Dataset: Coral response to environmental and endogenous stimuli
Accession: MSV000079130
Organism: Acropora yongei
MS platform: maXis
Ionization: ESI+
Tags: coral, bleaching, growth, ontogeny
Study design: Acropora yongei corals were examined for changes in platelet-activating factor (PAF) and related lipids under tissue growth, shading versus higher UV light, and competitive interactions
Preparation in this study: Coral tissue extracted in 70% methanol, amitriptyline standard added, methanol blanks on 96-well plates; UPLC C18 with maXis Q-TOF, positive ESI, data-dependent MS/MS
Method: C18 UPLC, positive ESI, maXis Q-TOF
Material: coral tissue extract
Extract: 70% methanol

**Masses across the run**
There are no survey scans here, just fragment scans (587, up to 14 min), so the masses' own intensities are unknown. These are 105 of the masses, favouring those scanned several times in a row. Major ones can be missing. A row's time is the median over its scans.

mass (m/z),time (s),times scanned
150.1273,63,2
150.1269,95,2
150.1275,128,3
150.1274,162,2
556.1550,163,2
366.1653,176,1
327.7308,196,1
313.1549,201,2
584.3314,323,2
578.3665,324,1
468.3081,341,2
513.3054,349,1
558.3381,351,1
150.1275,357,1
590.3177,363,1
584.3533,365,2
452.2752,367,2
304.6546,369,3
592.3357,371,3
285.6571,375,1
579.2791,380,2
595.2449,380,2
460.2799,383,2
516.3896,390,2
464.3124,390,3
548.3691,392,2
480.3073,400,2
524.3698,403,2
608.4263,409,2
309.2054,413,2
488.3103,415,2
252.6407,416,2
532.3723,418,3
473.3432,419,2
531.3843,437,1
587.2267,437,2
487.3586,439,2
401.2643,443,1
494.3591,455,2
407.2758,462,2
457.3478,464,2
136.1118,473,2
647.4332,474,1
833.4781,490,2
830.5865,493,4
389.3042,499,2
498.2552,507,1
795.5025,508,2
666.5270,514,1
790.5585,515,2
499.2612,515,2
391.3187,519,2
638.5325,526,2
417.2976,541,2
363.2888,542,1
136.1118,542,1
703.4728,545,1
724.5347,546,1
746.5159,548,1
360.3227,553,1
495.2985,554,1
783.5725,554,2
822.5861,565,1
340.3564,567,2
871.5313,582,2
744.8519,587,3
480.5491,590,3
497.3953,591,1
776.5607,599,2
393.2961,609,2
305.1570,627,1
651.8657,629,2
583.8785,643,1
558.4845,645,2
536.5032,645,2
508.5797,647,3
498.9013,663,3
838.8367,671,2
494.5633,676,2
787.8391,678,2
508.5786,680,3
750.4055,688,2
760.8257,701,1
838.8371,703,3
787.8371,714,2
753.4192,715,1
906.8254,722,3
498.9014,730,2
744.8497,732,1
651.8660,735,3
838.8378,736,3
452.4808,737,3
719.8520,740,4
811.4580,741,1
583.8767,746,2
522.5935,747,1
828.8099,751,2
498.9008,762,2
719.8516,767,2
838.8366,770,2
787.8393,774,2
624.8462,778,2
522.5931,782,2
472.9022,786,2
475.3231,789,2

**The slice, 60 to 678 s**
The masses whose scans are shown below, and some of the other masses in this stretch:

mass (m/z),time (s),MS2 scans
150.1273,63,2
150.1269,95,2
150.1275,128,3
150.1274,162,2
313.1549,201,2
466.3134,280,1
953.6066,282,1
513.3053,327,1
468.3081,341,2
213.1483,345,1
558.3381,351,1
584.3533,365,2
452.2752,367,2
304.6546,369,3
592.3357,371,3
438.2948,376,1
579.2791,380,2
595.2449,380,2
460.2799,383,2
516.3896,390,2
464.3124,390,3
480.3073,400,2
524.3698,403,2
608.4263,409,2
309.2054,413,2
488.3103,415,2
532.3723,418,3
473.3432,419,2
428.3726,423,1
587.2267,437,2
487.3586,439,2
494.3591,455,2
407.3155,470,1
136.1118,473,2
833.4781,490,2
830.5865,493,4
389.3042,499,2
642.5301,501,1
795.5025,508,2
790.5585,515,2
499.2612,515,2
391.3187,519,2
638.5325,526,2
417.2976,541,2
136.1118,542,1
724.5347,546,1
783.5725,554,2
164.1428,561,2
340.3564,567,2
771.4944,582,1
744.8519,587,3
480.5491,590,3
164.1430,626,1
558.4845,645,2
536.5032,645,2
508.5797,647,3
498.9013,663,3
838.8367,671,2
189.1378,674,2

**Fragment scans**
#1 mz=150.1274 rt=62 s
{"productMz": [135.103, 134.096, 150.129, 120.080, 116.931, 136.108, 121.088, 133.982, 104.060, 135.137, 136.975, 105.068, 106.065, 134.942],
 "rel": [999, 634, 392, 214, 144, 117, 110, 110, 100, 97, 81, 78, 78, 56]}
The ion is C10H16N+. Likely class: Pyridines and derivatives.
Peak formulas, by exact mass:
106.065 = C7H8N+ (C3H8 lost)
120.080 = C8H10N+ (C2H6 lost)
134.096 = C9H12N+ (CH4 lost)
150.129 = precursor

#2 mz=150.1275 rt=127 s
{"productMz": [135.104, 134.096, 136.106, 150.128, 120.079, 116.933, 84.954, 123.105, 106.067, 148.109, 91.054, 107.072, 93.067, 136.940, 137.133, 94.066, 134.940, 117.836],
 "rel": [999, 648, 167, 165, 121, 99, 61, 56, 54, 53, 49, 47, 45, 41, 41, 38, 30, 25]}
The ion is C10H16N+. Likely class: Pyridines and derivatives.
Peak formulas, by exact mass:
91.054 = C7H7+ (C3H9N lost)
106.067 = C7H8N+ (C3H8 lost)
120.079 = C8H10N+ (C2H6 lost)
134.096 = C9H12N+ (CH4 lost)
150.128 = precursor

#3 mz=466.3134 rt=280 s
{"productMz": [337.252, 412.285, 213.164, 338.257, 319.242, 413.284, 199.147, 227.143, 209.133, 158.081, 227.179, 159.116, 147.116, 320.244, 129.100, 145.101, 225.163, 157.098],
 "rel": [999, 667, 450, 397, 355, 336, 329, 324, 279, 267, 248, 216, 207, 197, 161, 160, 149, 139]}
[M+H]+ of C26H43NO6: glycocholic acid, CC(CCC(=O)NCC(=O)O)C1CCC2C3C(O)CC4CC(O)CCC4(C)C3CC(O)C12C, or an isomer much like it.
Possible structures for C26H43NO6 [M+H]+ (probability):
glycocholic acid, CC(CCC(=O)NCC(=O)O)C1CCC2C3C(O)CC4CC(O)CCC4(C)C3CC(O)C12C, p=16%
CC(CCC(=O)NCC(=O)O)C1CCC2C3(O)CCC4CC(O)CCC4(C)C3CC(O)C12C, p=12%
CC(CCC(=O)NCC(=O)O)C1CCC2C3CC(O)C4CC(O)CCC4(C)C3CC(O)C12C, p=4%
none of these, p=68%
Peak formulas, by exact mass:
145.101 = C11H13+
147.116 = C11H15+
158.081 = C7H12NO3+
159.116 = C12H15+
199.147 = C15H19+
209.133 = C16H17+
213.164 = C16H21+
225.163 = C17H21+
227.143 = C16H19O+
227.179 = C17H23+
319.242 = C24H31+
320.244 = C16H34NO5+
337.252 = C24H33O+
412.285 = C26H38NO3+ (3 H2O lost)

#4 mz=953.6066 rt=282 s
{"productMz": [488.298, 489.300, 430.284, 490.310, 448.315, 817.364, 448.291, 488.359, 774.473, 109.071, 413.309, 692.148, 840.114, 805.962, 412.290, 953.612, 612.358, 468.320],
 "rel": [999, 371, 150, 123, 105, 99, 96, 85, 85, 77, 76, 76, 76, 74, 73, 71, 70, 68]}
Appears at about the same time as scan 3, and together they fit one molecule, C26H43NO6, as [M+H]+ there and [2M+Na]+ here. The ion is then C52H86N2NaO12+.
Peak formulas, by exact mass:
412.290 = C19H42NO8+
448.315 = C28H43NNaO2+
953.612 = precursor

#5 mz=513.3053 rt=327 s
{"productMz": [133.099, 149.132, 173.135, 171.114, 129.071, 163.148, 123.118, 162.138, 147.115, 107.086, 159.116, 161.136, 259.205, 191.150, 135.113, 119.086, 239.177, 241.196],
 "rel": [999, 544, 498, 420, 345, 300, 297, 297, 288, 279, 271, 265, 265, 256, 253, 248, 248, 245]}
Best ion formula, uncertain: C27H45O9+.
Peak formulas, by exact mass:
107.086 = C8H11+
119.086 = C9H11+
123.118 = C9H15+
129.071 = C10H9+
133.099 = C10H13+
147.115 = C11H15+
149.132 = C11H17+
159.116 = C12H15+
163.148 = C12H19+
239.177 = C18H23+
241.196 = C18H25+
259.205 = C18H27O+

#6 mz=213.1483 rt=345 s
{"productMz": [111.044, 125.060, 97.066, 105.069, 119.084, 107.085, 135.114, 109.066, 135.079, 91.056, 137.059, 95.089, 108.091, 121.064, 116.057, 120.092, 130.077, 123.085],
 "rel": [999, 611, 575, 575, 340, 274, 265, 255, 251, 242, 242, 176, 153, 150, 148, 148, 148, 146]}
Best ion formula, uncertain: C12H21O3+.
Peak formulas, by exact mass:
91.056 = C7H7+
97.066 = C6H9O+
105.069 = C8H9+
107.085 = C8H11+
109.066 = C7H9O+
111.044 = C6H7O2+
119.084 = C9H11+
125.060 = C7H9O2+ (C5H12O lost)
135.079 = C9H11O+

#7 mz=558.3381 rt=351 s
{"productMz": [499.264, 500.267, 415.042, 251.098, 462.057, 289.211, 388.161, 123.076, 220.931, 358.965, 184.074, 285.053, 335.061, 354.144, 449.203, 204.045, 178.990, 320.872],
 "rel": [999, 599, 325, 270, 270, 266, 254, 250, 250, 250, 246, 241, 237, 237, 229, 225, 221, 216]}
Best ion formula, uncertain: C30H49NNaO7+. Another ion of the same compound would help confirm this.

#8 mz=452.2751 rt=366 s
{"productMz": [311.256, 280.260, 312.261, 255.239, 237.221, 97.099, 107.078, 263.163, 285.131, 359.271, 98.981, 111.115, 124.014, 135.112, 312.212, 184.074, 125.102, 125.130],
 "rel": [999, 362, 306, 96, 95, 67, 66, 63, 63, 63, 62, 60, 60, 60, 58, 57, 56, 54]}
Best ion formula, uncertain: C21H43NO7P+. Likely class: Glycerophospholipids.
Peak formulas, by exact mass:
97.099 = C7H13+
124.014 = C2H7NO3P+
237.221 = C16H29O+
280.260 = C18H34NO+
311.256 = C19H35O3+
359.271 = C20H40O3P+ (CH3NO4 lost)

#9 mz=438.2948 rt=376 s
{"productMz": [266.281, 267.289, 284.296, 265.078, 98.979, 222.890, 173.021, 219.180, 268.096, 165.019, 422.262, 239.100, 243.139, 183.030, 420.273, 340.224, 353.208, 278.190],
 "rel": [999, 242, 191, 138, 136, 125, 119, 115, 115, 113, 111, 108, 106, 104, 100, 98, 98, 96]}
Best ion formula, uncertain: C21H45NO6P+. A better scan would help confirm this.
Peak formulas, by exact mass:
173.021 = C3H10O6P+
266.281 = C18H36N+
268.096 = C9H19NO6P+
278.190 = C13H29NO3P+
284.296 = C18H38NO+
340.224 = C15H35NO5P+ (C6H10O lost)
353.208 = C16H34O6P+ (C5H11N lost)
422.262 = C20H41NO6P+ (CH4 lost)

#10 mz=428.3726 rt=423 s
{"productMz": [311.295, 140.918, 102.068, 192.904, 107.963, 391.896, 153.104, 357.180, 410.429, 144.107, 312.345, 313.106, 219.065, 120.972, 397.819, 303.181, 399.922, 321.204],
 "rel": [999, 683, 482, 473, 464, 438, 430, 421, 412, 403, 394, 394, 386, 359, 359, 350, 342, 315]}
Best ion formula, uncertain: C25H50NO4+. Some main peaks are unassigned, so the spectrum may be mixed.

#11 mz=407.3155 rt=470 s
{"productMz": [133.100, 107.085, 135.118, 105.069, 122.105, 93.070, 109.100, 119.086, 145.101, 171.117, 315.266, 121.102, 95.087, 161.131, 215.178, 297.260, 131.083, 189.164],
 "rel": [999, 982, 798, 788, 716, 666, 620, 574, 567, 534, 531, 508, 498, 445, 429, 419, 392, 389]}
Best ion formula, uncertain: C25H43O4+.
Peak formulas, by exact mass:
93.070 = C7H9+
95.087 = C7H11+
105.069 = C8H9+
107.085 = C8H11+
109.100 = C8H13+
119.086 = C9H11+
121.102 = C9H13+
133.100 = C10H13+
135.118 = C10H15+
145.101 = C11H13+
161.131 = C12H17+
171.117 = C13H15+
189.164 = C14H21+
215.178 = C16H23+
297.260 = C22H33+
315.266 = C22H35O+ (C3H8O3 lost)

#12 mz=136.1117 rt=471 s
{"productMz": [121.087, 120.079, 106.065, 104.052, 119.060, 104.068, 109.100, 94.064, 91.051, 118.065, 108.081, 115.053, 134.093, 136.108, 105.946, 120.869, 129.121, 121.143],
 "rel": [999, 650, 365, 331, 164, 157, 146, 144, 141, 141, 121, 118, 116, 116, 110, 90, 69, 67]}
The ion is C9H14N+.
Peak formulas, by exact mass:
94.064 = C6H8N+ (C3H6 lost)
106.065 = C7H8N+ (C2H6 lost)
108.081 = C7H10N+ (C2H4 lost)
109.100 = C8H13+ (HCN lost)
120.079 = C8H10N+ (CH4 lost)

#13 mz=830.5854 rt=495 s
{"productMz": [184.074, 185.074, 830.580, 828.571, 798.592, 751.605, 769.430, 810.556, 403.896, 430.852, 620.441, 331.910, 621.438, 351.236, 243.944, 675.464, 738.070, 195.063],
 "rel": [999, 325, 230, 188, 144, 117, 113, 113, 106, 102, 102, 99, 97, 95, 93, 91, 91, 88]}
Best ion formula, uncertain: C45H85NO10P+.
Peak formulas, by exact mass:
195.063 = C10H11O4+
351.236 = C17H35O7+
675.464 = C36H68O9P+

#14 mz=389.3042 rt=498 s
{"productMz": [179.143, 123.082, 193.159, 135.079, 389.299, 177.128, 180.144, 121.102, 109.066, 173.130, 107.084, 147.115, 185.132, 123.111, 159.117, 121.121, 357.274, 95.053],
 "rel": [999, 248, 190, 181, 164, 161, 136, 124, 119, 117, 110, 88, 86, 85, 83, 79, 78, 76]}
The ion is C25H41O3+.
Peak formulas, by exact mass:
107.084 = C8H11+
109.066 = C7H9O+
121.102 = C9H13+
123.082 = C8H11O+
135.079 = C9H11O+
147.115 = C11H15+
159.117 = C12H15+
177.128 = C12H17O+
179.143 = C12H19O+
185.132 = C14H17+
193.159 = C13H21O+

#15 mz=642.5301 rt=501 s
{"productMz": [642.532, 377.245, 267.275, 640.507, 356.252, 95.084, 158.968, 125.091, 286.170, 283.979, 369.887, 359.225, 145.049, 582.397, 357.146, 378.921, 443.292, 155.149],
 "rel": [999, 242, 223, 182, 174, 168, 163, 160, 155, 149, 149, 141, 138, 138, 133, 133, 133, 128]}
Best ion formula, uncertain: C37H72NO7+.

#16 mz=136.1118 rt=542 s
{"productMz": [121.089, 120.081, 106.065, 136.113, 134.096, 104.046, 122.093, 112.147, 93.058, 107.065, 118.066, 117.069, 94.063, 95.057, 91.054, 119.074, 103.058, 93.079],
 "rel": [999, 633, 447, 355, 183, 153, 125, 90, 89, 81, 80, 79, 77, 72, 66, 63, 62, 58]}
The ion is C9H14N+. Likely class: Pyridines and derivatives.
Peak formulas, by exact mass:
91.054 = C7H7+ (C2H7N lost)
106.065 = C7H8N+ (C2H6 lost)
120.081 = C8H10N+ (CH4 lost)
136.113 = precursor

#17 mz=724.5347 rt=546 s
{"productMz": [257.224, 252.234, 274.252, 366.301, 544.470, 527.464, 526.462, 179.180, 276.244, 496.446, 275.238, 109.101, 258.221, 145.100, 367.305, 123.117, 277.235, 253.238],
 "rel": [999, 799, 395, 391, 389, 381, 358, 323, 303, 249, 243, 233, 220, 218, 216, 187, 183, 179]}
A weak lead: HexCer 35:4;O3, C41H73NO9, [M+H]+.
Peak formulas, by exact mass:
109.101 = C8H13+
123.117 = C9H15+
145.100 = C11H13+
179.180 = C13H23+
252.234 = C16H30NO+
257.224 = C19H29+
258.221 = C18H28N+
274.252 = C19H32N+
275.238 = C19H31O+
277.235 = C15H33O4+
366.301 = C22H40NO3+
496.446 = C34H58NO+
526.462 = C35H60NO2+
544.470 = C35H62NO3+

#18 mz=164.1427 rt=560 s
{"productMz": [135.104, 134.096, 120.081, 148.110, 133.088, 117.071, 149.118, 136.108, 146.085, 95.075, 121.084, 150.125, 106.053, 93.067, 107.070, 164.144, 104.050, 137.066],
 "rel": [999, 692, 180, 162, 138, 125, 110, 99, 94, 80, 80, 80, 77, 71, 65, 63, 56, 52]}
Ion C11H18N+, likely [M+H]+ of C11H17N; structure open.
Possible structures (probability):
ethyl-dimethyl-(4-methylphenyl)azanium, CC[N+](C)(C)c1ccc(C)cc1 as [M]+, p=6%
N-ethyl-N,2,6-trimethylaniline, CCN(C)c1c(C)cccc1C as [M+H]+, p=6%
2-butan-2-yl-4,5-dimethylpyridine, CCC(C)c1cc(C)c(C)cn1 as [M+H]+, p=4%
none of these, p=84%
Peak formulas, by exact mass:
120.081 = C8H10N+ (C3H8 lost)
134.096 = C9H12N+ (C2H6 lost)
148.110 = C10H14N+ (CH4 lost)
164.144 = precursor

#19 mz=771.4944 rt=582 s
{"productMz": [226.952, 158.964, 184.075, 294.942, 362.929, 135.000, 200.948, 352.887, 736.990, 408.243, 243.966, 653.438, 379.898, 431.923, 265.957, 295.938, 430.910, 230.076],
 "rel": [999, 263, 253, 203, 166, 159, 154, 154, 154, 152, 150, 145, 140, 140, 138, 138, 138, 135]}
Best ion formula, uncertain: C40H72N2O10P+. Some main peaks are unassigned, so the spectrum may be mixed.

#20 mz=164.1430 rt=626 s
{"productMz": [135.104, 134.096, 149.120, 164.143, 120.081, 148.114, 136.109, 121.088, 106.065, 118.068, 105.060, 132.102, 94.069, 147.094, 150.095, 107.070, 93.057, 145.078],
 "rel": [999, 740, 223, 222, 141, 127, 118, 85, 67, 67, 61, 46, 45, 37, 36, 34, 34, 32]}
Ion C11H18N+, likely [M+H]+ of C11H17N; structure open.
Peak formulas, by exact mass:
106.065 = C7H8N+ (C4H10 lost)
120.081 = C8H10N+ (C3H8 lost)
134.096 = C9H12N+ (C2H6 lost)
148.114 = C10H14N+ (CH4 lost)
164.143 = precursor

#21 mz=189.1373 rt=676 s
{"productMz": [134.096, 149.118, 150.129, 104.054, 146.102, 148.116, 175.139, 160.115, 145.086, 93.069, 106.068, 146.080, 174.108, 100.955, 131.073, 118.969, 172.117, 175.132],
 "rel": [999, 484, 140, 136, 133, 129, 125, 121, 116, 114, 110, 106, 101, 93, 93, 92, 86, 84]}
Best ion formula, uncertain: C12H17N2+. A better scan would help confirm this.
Peak formulas, by exact mass:
93.069 = C7H9+ (C5H8N2 lost)
134.096 = C9H12N+ (C3H5N lost)
150.129 = C10H16N+ (C2HN lost)

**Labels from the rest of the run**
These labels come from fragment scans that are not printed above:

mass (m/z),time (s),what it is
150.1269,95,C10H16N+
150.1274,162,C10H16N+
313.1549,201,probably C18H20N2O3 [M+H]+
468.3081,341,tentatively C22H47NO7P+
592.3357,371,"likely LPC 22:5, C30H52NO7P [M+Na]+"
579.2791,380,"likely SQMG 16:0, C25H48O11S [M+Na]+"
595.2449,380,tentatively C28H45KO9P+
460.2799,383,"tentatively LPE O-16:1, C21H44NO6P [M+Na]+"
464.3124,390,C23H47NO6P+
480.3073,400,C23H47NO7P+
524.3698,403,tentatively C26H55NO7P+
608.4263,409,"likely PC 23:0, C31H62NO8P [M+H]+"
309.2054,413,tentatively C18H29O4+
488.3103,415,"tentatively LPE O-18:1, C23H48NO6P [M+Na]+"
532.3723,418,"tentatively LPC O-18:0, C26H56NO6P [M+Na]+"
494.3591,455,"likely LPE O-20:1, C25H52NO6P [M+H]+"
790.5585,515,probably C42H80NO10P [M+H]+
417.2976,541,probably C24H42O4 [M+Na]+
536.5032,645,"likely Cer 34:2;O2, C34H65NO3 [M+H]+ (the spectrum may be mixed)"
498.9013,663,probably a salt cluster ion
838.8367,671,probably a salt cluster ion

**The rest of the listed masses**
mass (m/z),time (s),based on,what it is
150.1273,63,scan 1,C10H16N+
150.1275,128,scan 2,C10H16N+
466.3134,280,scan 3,"glycocholic acid or an isomer, C26H43NO6 [M+H]+"
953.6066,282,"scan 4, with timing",probably [2M+Na]+ of the molecule that gives 466.3134 (glycocholic acid or an isomer)
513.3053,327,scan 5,tentatively C27H45O9+
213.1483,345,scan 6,tentatively C12H21O3+
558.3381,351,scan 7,tentatively C30H49NNaO7+
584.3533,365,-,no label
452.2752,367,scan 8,tentatively C21H43NO7P+
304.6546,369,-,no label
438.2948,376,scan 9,tentatively C21H45NO6P+
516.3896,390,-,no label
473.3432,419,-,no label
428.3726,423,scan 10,tentatively C25H50NO4+ (the spectrum may be mixed)
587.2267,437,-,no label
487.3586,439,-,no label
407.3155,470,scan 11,tentatively C25H43O4+
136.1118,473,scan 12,C9H14N+
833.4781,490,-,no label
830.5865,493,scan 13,tentatively C45H85NO10P+
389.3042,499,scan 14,C25H41O3+
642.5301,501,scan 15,tentatively C37H72NO7+
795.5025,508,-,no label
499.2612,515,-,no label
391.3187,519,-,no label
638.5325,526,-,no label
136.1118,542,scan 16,C9H14N+
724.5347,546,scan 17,"tentatively HexCer 35:4;O3, C41H73NO9 [M+H]+"
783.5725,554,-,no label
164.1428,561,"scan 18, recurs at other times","probably C11H17N [M+H]+ (perhaps background, or a peak's tail)"
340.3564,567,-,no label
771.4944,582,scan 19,tentatively C40H72N2O10P+ (the spectrum may be mixed)
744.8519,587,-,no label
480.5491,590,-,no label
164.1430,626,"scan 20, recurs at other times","probably C11H17N [M+H]+ (perhaps background, or a peak's tail)"
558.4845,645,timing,probably [M+Na]+ of the molecule that gives 536.5032 (likely Cer 34:2;O2)
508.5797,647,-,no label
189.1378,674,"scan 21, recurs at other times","tentatively C12H17N2+ (perhaps background, or a peak's tail)"

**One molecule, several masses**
- At 280 s, 2 masses probably come from one molecule, glycocholic acid or an isomer (C26H43NO6): 466.3134 [M+H]+ and 953.6066 [2M+Na]+.
- At 645 s, 2 masses probably come from one molecule, likely Cer 34:2;O2 (C34H65NO3): 536.5032 [M+H]+ and 558.4845 [M+Na]+.